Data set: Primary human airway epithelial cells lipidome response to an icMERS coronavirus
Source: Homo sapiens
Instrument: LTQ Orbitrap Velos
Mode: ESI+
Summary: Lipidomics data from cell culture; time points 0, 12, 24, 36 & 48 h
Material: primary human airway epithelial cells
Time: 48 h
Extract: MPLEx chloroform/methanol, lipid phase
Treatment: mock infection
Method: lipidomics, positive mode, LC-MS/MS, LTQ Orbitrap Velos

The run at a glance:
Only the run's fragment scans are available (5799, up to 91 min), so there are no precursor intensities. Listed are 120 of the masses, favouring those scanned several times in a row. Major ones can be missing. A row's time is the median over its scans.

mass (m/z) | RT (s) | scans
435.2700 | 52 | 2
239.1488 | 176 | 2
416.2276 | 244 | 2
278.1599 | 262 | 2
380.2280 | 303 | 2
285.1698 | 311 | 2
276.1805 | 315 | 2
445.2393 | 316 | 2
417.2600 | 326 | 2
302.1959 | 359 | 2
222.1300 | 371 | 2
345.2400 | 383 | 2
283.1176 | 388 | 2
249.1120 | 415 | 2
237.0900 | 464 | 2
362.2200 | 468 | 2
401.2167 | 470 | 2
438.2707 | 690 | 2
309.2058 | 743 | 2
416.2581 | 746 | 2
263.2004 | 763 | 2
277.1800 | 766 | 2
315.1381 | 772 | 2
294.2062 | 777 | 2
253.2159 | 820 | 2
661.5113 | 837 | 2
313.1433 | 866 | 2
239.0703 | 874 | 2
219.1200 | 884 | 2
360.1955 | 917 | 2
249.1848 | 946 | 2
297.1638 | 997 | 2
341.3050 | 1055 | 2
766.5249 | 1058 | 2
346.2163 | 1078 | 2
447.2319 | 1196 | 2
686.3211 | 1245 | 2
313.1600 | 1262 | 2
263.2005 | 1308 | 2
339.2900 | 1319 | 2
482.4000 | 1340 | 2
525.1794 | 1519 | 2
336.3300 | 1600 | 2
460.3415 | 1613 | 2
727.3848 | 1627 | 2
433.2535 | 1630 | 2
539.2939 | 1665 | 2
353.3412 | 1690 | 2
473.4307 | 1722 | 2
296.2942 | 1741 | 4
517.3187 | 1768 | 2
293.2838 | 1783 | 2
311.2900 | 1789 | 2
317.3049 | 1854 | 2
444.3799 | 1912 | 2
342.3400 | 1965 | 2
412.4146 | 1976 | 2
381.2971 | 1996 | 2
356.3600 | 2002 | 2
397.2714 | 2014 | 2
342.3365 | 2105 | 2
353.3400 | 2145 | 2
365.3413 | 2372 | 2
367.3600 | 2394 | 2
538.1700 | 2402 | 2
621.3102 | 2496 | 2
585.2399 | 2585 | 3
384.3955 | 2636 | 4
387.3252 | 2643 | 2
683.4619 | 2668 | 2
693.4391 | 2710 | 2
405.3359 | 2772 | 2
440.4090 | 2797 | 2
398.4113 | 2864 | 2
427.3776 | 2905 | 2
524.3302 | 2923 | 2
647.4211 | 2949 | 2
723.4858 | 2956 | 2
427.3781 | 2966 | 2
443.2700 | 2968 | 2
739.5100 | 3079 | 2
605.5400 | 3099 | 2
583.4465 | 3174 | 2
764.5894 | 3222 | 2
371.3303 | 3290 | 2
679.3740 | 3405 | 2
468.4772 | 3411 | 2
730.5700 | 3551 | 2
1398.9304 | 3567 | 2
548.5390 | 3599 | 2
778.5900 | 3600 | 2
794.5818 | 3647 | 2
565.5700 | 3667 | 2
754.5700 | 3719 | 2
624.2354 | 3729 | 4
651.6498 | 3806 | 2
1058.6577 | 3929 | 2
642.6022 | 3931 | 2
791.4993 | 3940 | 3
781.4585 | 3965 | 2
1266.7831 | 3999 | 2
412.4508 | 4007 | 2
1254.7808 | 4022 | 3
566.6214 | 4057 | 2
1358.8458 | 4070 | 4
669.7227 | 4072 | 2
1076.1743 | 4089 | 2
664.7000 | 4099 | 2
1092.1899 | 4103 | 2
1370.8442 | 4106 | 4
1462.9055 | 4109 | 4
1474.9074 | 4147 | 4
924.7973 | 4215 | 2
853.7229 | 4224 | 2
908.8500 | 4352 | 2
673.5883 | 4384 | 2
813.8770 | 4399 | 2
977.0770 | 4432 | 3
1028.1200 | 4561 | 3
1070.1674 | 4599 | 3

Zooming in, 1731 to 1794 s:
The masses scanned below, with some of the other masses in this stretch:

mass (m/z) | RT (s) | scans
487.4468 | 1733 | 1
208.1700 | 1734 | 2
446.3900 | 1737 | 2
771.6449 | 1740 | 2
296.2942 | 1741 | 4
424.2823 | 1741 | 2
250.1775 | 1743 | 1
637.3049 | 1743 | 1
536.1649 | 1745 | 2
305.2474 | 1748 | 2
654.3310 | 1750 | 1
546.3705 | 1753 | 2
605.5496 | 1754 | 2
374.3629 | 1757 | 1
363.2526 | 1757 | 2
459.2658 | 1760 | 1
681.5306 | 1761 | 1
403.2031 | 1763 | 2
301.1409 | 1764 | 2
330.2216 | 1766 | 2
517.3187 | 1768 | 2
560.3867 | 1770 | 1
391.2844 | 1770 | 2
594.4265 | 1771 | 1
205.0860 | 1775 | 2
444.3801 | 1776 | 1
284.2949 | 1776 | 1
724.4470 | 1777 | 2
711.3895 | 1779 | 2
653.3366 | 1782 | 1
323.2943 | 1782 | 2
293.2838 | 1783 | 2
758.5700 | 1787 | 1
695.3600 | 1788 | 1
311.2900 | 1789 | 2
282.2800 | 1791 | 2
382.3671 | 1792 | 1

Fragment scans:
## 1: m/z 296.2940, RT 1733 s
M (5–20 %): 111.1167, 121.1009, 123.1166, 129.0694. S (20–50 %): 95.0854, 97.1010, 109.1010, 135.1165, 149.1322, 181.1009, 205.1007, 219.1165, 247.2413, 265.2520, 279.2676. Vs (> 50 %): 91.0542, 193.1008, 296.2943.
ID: Ion formula probably C19H38NO+.
Peaks: 296.2943: C19H38NO+ (precursor); 279.2676: C19H35O+ (NH3 lost); 265.2520: C18H33O+ (CH5N lost); 247.2413: C18H31+; 149.1322: C11H17+; 135.1165: C10H15+; 123.1166: C9H15+ (C10H23NO lost); 121.1009: C9H13+; 111.1167: C8H15+ (C11H23NO lost); 109.1010: C8H13+ (C11H25NO lost); 97.1010: C7H13+ (C12H25NO lost); 95.0854: C7H11+; 91.0542: C7H7+

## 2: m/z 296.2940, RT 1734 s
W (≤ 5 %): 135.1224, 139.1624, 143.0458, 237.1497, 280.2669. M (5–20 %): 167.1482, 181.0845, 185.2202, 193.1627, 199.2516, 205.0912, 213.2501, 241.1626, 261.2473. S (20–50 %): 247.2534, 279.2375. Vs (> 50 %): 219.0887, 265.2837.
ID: Ion formula probably C19H38NO+. This scan alone may not settle the call. Much of the strong signal is not assigned to this ion.

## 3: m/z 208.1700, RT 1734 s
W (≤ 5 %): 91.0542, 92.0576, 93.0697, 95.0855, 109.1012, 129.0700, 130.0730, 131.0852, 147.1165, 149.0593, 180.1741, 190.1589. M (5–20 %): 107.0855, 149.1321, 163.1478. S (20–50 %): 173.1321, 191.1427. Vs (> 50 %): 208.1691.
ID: The ion is C13H22NO+.
Peaks: 208.1691: C13H22NO+ (precursor); 191.1427: C13H19O+ (NH3 lost); 190.1589: C13H20N+ (H2O lost); 180.1741: C12H22N+ (CO lost); 173.1321: C13H17+ (H2O + NH3 lost); 163.1478: C12H19+ (CH3NO lost); 149.1321: C11H17+ (C2H5NO lost); 147.1165: C11H15+ (C2H7NO lost); 131.0852: C10H11+; 109.1012: C8H13+ (C5H9NO lost); 107.0855: C8H11+ (C5H11NO lost); 95.0855: C7H11+ (C6H11NO lost); 93.0697: C7H9+ (C6H13NO lost); 91.0542: C7H7+ (C6H15NO lost)

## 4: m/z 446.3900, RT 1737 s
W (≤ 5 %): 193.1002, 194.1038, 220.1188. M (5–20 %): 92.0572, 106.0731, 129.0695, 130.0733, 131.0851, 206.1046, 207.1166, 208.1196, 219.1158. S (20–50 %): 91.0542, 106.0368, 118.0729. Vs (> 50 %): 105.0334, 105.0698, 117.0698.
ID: Fragments with one fitting formula: 131.0851 C10H11+, 129.0695 C10H9+, 117.0698 C9H9+, 105.0698 C8H9+, 91.0542 C7H7+. Often a marker: 91.0542 (benzyl or tropylium); isomers are possible.

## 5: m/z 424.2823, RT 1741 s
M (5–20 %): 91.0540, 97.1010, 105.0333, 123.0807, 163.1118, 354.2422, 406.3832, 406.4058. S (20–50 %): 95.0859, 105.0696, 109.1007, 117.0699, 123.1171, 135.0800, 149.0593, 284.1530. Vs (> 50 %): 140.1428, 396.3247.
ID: Fragments with one fitting formula: 163.1118 C11H15O+, 140.1428 C9H18N+, 123.1171 C9H15+, 123.0807 C8H11O+, 117.0699 C9H9+, 109.1007 C8H13+, 105.0696 C8H9+, 97.1010 C7H13+, 95.0859 C7H11+, 91.0540 C7H7+. Often a marker: 91.0540 (benzyl or tropylium); isomers are possible.

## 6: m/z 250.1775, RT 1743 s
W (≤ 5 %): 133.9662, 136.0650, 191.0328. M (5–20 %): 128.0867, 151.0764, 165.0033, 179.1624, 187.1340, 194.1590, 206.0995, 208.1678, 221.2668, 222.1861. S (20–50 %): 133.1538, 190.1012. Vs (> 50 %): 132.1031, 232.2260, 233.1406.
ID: Ion formula probably C13H25NNaO2+. This ion alone may not settle the call. Much of the strong signal is not assigned to this ion.

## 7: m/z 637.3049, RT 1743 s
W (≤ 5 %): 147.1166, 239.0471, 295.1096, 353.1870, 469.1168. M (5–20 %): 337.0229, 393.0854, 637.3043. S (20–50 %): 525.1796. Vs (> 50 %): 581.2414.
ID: Neutral losses: C4H8 to 581.2414. Candidate ion formulas, none certain: C27H50NaO15+, score 0.08.

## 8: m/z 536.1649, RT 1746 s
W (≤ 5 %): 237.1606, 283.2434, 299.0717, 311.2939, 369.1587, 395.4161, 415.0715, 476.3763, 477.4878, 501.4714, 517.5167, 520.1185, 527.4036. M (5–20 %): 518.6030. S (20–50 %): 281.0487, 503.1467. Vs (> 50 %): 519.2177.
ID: Likely siloxane background ion. This scan alone may not settle the call.

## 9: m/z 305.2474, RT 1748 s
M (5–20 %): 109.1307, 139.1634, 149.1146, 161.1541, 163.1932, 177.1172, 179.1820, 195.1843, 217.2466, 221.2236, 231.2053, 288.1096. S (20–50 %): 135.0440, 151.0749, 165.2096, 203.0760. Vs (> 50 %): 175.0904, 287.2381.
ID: The ion is C20H33O2+.
Peaks: 287.2381: C20H31O+ (H2O lost); 161.1541: C9H21O2+ (C11H12 lost); 151.0749: C9H11O2+ (C11H22 lost); 135.0440: C8H7O2+ (C12H26 lost)
Chance of each structure for C20H32O2 [M+H]+: Drostanolone, CC1CC2(C)C(CCC3C4CCC(O)C4(C)CCC32)CC1=O (25%); mestanolone, CC12CCC(=O)CC1CCC1C2CCC2(C)C1CCC2(C)O (3%); not listed (72%)

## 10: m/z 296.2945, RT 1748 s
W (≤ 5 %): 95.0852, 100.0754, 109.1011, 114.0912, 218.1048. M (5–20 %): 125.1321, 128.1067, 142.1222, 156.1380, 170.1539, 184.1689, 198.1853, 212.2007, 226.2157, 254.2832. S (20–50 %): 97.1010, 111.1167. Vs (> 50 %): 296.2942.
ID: Ion C19H38NO+, likely [M+H]+ of C19H37NO; structure open.
Peaks: 296.2942: C19H38NO+ (precursor); 254.2832: C17H36N+ (C2H2O lost); 226.2157: C14H28NO+ (C5H10 lost); 212.2007: C13H26NO+ (C6H12 lost); 198.1853: C12H24NO+ (C7H14 lost); 184.1689: C11H22NO+ (C8H16 lost); 170.1539: C10H20NO+ (C9H18 lost); 156.1380: C9H18NO+ (C10H20 lost); 142.1222: C8H16NO+ (C11H22 lost); 128.1067: C7H14NO+ (C12H24 lost); 125.1321: C9H17+ (C10H21NO lost); 114.0912: C6H12NO+ (C13H26 lost); 111.1167: C8H15+ (C11H23NO lost); 109.1011: C8H13+ (C11H25NO lost); 100.0754: C5H10NO+ (C14H28 lost); 97.1010: C7H13+ (C12H25NO lost); 95.0852: C7H11+

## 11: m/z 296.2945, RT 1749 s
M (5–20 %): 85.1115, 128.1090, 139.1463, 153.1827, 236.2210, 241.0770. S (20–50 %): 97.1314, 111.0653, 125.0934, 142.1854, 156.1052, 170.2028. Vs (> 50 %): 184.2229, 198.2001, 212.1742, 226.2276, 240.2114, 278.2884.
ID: Ion formula probably C19H38NO+. Much of the strong signal is not assigned to this ion.

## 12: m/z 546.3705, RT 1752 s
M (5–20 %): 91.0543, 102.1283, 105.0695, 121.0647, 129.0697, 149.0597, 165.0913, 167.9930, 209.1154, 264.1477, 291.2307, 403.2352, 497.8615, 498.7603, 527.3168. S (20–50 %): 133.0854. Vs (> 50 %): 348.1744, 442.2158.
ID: Fragments with one fitting formula: 129.0697 C10H9+, 121.0647 C8H9O+, 105.0695 C8H9+, 102.1283 C6H16N+, 91.0543 C7H7+.

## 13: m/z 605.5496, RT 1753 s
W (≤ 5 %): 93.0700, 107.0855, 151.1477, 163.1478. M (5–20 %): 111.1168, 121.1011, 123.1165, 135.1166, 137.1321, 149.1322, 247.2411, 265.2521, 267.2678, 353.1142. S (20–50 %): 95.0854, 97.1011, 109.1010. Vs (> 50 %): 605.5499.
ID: The ion is C39H73O4+. Likely class: Glycerolipids.
Peaks: 605.5499: C39H73O4+ (precursor); 267.2678: C18H35O+; 265.2521: C18H33O+; 247.2411: C18H31+; 163.1478: C12H19+; 151.1477: C11H19+; 149.1322: C11H17+; 137.1321: C10H17+; 135.1166: C10H15+; 123.1165: C9H15+; 121.1011: C9H13+; 111.1168: C8H15+; 109.1010: C8H13+; 107.0855: C8H11+; 97.1011: C7H13+; 95.0854: C7H11+; 93.0700: C7H9+

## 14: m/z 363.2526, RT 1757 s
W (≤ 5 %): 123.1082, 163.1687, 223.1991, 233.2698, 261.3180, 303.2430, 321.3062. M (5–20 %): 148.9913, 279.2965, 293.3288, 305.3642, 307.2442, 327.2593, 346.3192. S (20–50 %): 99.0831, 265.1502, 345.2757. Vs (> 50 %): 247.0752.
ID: The ion is C22H35O4+. This scan alone may not settle the call. Much of the strong signal is not assigned to this ion.

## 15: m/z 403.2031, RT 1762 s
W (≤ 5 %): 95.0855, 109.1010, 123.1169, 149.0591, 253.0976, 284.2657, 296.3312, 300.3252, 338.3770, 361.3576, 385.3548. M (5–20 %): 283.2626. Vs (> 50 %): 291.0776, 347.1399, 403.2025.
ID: Ion formula probably C23H32O4P+.
Peaks: 403.2025: C23H32O4P+ (precursor); 347.1399: C19H24O4P+ (C4H8 lost); 291.0776: C15H16O4P+ (C8H16 lost)
Chance of each structure for C23H31O4P [M+H]+: Cc1cc2c(c(C(C)(C)C)c1)OP(=O)(O)Oc1c(cc(C)cc1C(C)(C)C)C2 (16%); not listed (84%)

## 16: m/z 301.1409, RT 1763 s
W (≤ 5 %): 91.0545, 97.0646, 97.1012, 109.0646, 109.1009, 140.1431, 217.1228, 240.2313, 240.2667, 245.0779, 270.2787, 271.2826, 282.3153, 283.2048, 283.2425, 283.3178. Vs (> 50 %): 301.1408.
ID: The ion is C16H22NaO4+. This ion alone may not settle the call.

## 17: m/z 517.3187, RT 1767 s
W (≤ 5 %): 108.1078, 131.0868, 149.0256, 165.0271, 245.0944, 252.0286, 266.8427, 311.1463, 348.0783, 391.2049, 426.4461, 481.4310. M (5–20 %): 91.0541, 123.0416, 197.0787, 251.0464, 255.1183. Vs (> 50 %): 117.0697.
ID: Fragments with one fitting formula: 117.0697 C9H9+, 91.0541 C7H7+. Often a marker: 91.0541 (benzyl or tropylium); isomers are possible.

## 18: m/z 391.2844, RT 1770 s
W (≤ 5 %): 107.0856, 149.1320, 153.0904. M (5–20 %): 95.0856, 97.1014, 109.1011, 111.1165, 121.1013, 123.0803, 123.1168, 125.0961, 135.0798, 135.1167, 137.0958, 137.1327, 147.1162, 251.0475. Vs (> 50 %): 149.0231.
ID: Ion formula probably C24H39O4+. Likely class: Benzene and substituted derivatives.
Peaks: 153.0904: C9H13O2+; 149.1320: C11H17+; 149.0231: C8H5O3+; 147.1162: C11H15+; 137.1327: C10H17+; 137.0958: C9H13O+; 135.1167: C10H15+; 135.0798: C9H11O+; 125.0961: C8H13O+; 123.1168: C9H15+; 123.0803: C8H11O+; 121.1013: C9H13+; 111.1165: C8H15+; 109.1011: C8H13+; 107.0856: C8H11+; 97.1014: C7H13+; 95.0856: C7H11+

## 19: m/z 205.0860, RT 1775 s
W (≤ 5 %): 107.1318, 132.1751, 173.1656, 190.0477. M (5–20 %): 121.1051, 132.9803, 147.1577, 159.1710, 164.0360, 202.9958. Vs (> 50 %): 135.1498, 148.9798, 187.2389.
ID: Ion formula probably C12H13O3+. This scan alone may not settle the call. Much of the strong signal is not assigned to this ion.

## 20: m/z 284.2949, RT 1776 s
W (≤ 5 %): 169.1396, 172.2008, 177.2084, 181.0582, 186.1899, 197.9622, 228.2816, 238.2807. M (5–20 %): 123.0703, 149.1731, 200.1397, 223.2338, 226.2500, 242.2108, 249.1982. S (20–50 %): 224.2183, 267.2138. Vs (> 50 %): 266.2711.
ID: Ion formula probably C18H38NO+. Much of the strong signal is not assigned to this ion.

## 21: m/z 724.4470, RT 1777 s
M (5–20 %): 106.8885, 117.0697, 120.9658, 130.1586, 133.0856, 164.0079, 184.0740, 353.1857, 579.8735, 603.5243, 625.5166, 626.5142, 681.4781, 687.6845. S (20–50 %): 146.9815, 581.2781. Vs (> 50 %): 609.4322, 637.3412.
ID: Fragments with one fitting formula: 130.1586 C8H20N+, 117.0697 C9H9+.

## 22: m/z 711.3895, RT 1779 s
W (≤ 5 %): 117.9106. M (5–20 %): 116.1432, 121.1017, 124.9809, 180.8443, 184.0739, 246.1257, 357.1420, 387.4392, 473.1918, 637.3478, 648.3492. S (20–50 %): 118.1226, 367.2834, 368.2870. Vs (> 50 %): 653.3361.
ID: Fragments with one fitting formula: 121.1017 C9H13+, 118.1226 C6H16NO+, 116.1432 C7H18N+.

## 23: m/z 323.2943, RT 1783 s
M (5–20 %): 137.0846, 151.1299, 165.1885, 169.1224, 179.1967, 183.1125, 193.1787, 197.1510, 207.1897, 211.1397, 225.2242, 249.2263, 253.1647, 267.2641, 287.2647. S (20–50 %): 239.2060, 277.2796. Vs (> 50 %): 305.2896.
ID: Ion formula probably C21H39O2+. This scan alone may not settle the call. Much of the strong signal is not assigned to this ion.

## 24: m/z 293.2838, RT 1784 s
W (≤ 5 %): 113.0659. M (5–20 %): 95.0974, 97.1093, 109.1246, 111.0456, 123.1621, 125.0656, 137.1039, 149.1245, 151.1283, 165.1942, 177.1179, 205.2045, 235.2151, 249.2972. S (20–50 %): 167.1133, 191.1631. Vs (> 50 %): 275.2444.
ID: The ion is C20H37O+. This scan alone may not settle the call. Much of the strong signal is not assigned to this ion.

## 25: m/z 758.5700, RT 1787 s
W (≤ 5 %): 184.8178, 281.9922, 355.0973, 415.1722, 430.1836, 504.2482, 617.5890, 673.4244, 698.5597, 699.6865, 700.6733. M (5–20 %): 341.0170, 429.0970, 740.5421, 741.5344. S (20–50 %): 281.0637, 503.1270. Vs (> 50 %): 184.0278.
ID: Ion formula probably C42H81NO8P+. This scan alone may not settle the call.
Peaks: 184.0278: C8H9O3P+•

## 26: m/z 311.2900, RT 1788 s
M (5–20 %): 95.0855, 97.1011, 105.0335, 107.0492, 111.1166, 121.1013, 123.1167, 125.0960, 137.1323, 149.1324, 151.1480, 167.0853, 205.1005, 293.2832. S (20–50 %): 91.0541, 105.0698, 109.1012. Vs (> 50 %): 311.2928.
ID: Fragments with one fitting formula: 111.1166 C8H15+, 109.1012 C8H13+, 107.0492 C7H7O+, 105.0698 C8H9+, 97.1011 C7H13+, 95.0855 C7H11+, 91.0541 C7H7+. Often a marker: 91.0541 (benzyl or tropylium); isomers are possible.

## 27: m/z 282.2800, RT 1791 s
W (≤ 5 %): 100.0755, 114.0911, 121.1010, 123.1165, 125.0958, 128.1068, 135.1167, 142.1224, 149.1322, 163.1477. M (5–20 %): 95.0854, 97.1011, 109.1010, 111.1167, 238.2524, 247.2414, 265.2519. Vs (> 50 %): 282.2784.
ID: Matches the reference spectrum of FA 18:1 amide: C18H35NO, ion [M+H]+. Belongs to fatty acid amide.
Peaks: 282.2784: C18H36NO+ (precursor); 265.2519: C18H33O+ (NH3 lost); 247.2414: C18H31+ (H2O + NH3 lost); 149.1322: C11H17+; 142.1224: C8H16NO+ (C10H20 lost); 135.1167: C10H15+; 128.1068: C7H14NO+ (C11H22 lost); 125.0958: C8H13O+ (C10H23N lost); 123.1165: C9H15+ (C9H21NO lost); 121.1010: C9H13+; 114.0911: C6H12NO+ (C12H24 lost); 111.1167: C8H15+ (C10H21NO lost); 109.1010: C8H13+ (C10H23NO lost); 100.0755: C5H10NO+ (C13H26 lost); 97.1011: C7H13+ (C11H23NO lost); 95.0854: C7H11+ (C11H25NO lost)

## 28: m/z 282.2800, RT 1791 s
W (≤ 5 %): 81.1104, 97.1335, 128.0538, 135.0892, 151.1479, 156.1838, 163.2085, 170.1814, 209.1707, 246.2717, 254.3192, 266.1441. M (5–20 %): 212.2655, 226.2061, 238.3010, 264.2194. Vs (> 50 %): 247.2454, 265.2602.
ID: Ion formula probably C18H36NO+. This scan alone may not settle the call. Much of the strong signal is not assigned to this ion.

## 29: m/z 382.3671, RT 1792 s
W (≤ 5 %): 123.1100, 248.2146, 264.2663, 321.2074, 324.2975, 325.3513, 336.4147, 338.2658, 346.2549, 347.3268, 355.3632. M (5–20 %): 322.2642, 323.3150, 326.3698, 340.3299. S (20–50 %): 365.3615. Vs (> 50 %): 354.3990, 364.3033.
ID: The ion is C24H48NO2+. This scan alone may not settle the call. Much of the strong signal is not assigned to this ion.

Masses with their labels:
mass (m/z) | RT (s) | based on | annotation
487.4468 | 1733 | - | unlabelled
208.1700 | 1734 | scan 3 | C13H22NO+
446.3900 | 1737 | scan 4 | unlabelled
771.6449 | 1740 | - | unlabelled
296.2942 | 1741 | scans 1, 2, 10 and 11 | probably C19H37NO [M+H]+
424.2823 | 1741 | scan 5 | unlabelled
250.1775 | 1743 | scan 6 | tentatively C13H25NNaO2+ (the spectrum may be mixed)
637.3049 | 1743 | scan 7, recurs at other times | unlabelled (perhaps background, or a peak's tail)
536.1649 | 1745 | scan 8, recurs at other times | probably a siloxane background ion (perhaps background, or a peak's tail)
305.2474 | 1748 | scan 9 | C20H33O2+
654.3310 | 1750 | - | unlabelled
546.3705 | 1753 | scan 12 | unlabelled
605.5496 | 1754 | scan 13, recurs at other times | C39H73O4+ (perhaps background, or a peak's tail)
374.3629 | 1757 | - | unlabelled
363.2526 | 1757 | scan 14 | probably C22H35O4+ (the spectrum may be mixed)
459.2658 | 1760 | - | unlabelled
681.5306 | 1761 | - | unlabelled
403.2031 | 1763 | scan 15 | tentatively C23H32O4P+
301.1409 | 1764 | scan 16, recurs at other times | probably C16H22NaO4+ (perhaps background, or a peak's tail)
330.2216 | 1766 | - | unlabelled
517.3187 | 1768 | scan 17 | unlabelled
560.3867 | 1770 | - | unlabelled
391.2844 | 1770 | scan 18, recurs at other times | tentatively C24H39O4+ (perhaps background, or a peak's tail)
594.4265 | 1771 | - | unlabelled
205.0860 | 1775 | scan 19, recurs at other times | tentatively C12H13O3+ (the spectrum may be mixed) (perhaps background, or a peak's tail)
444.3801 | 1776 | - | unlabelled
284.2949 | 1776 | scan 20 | tentatively C18H38NO+ (the spectrum may be mixed)
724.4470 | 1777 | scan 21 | unlabelled
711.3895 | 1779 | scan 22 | unlabelled
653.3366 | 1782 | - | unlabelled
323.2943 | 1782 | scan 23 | tentatively C21H39O2+ (the spectrum may be mixed)
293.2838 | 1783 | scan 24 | probably C20H37O+ (the spectrum may be mixed)
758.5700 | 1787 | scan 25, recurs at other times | tentatively C42H81NO8P+ (perhaps background, or a peak's tail)
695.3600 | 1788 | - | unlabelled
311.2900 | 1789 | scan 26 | unlabelled
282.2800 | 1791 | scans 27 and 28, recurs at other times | putatively FA 18:1 amide, C18H35NO [M+H]+, usually a lab contaminant (perhaps background, or a peak's tail)
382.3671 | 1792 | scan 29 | probably C24H48NO2+ (the spectrum may be mixed)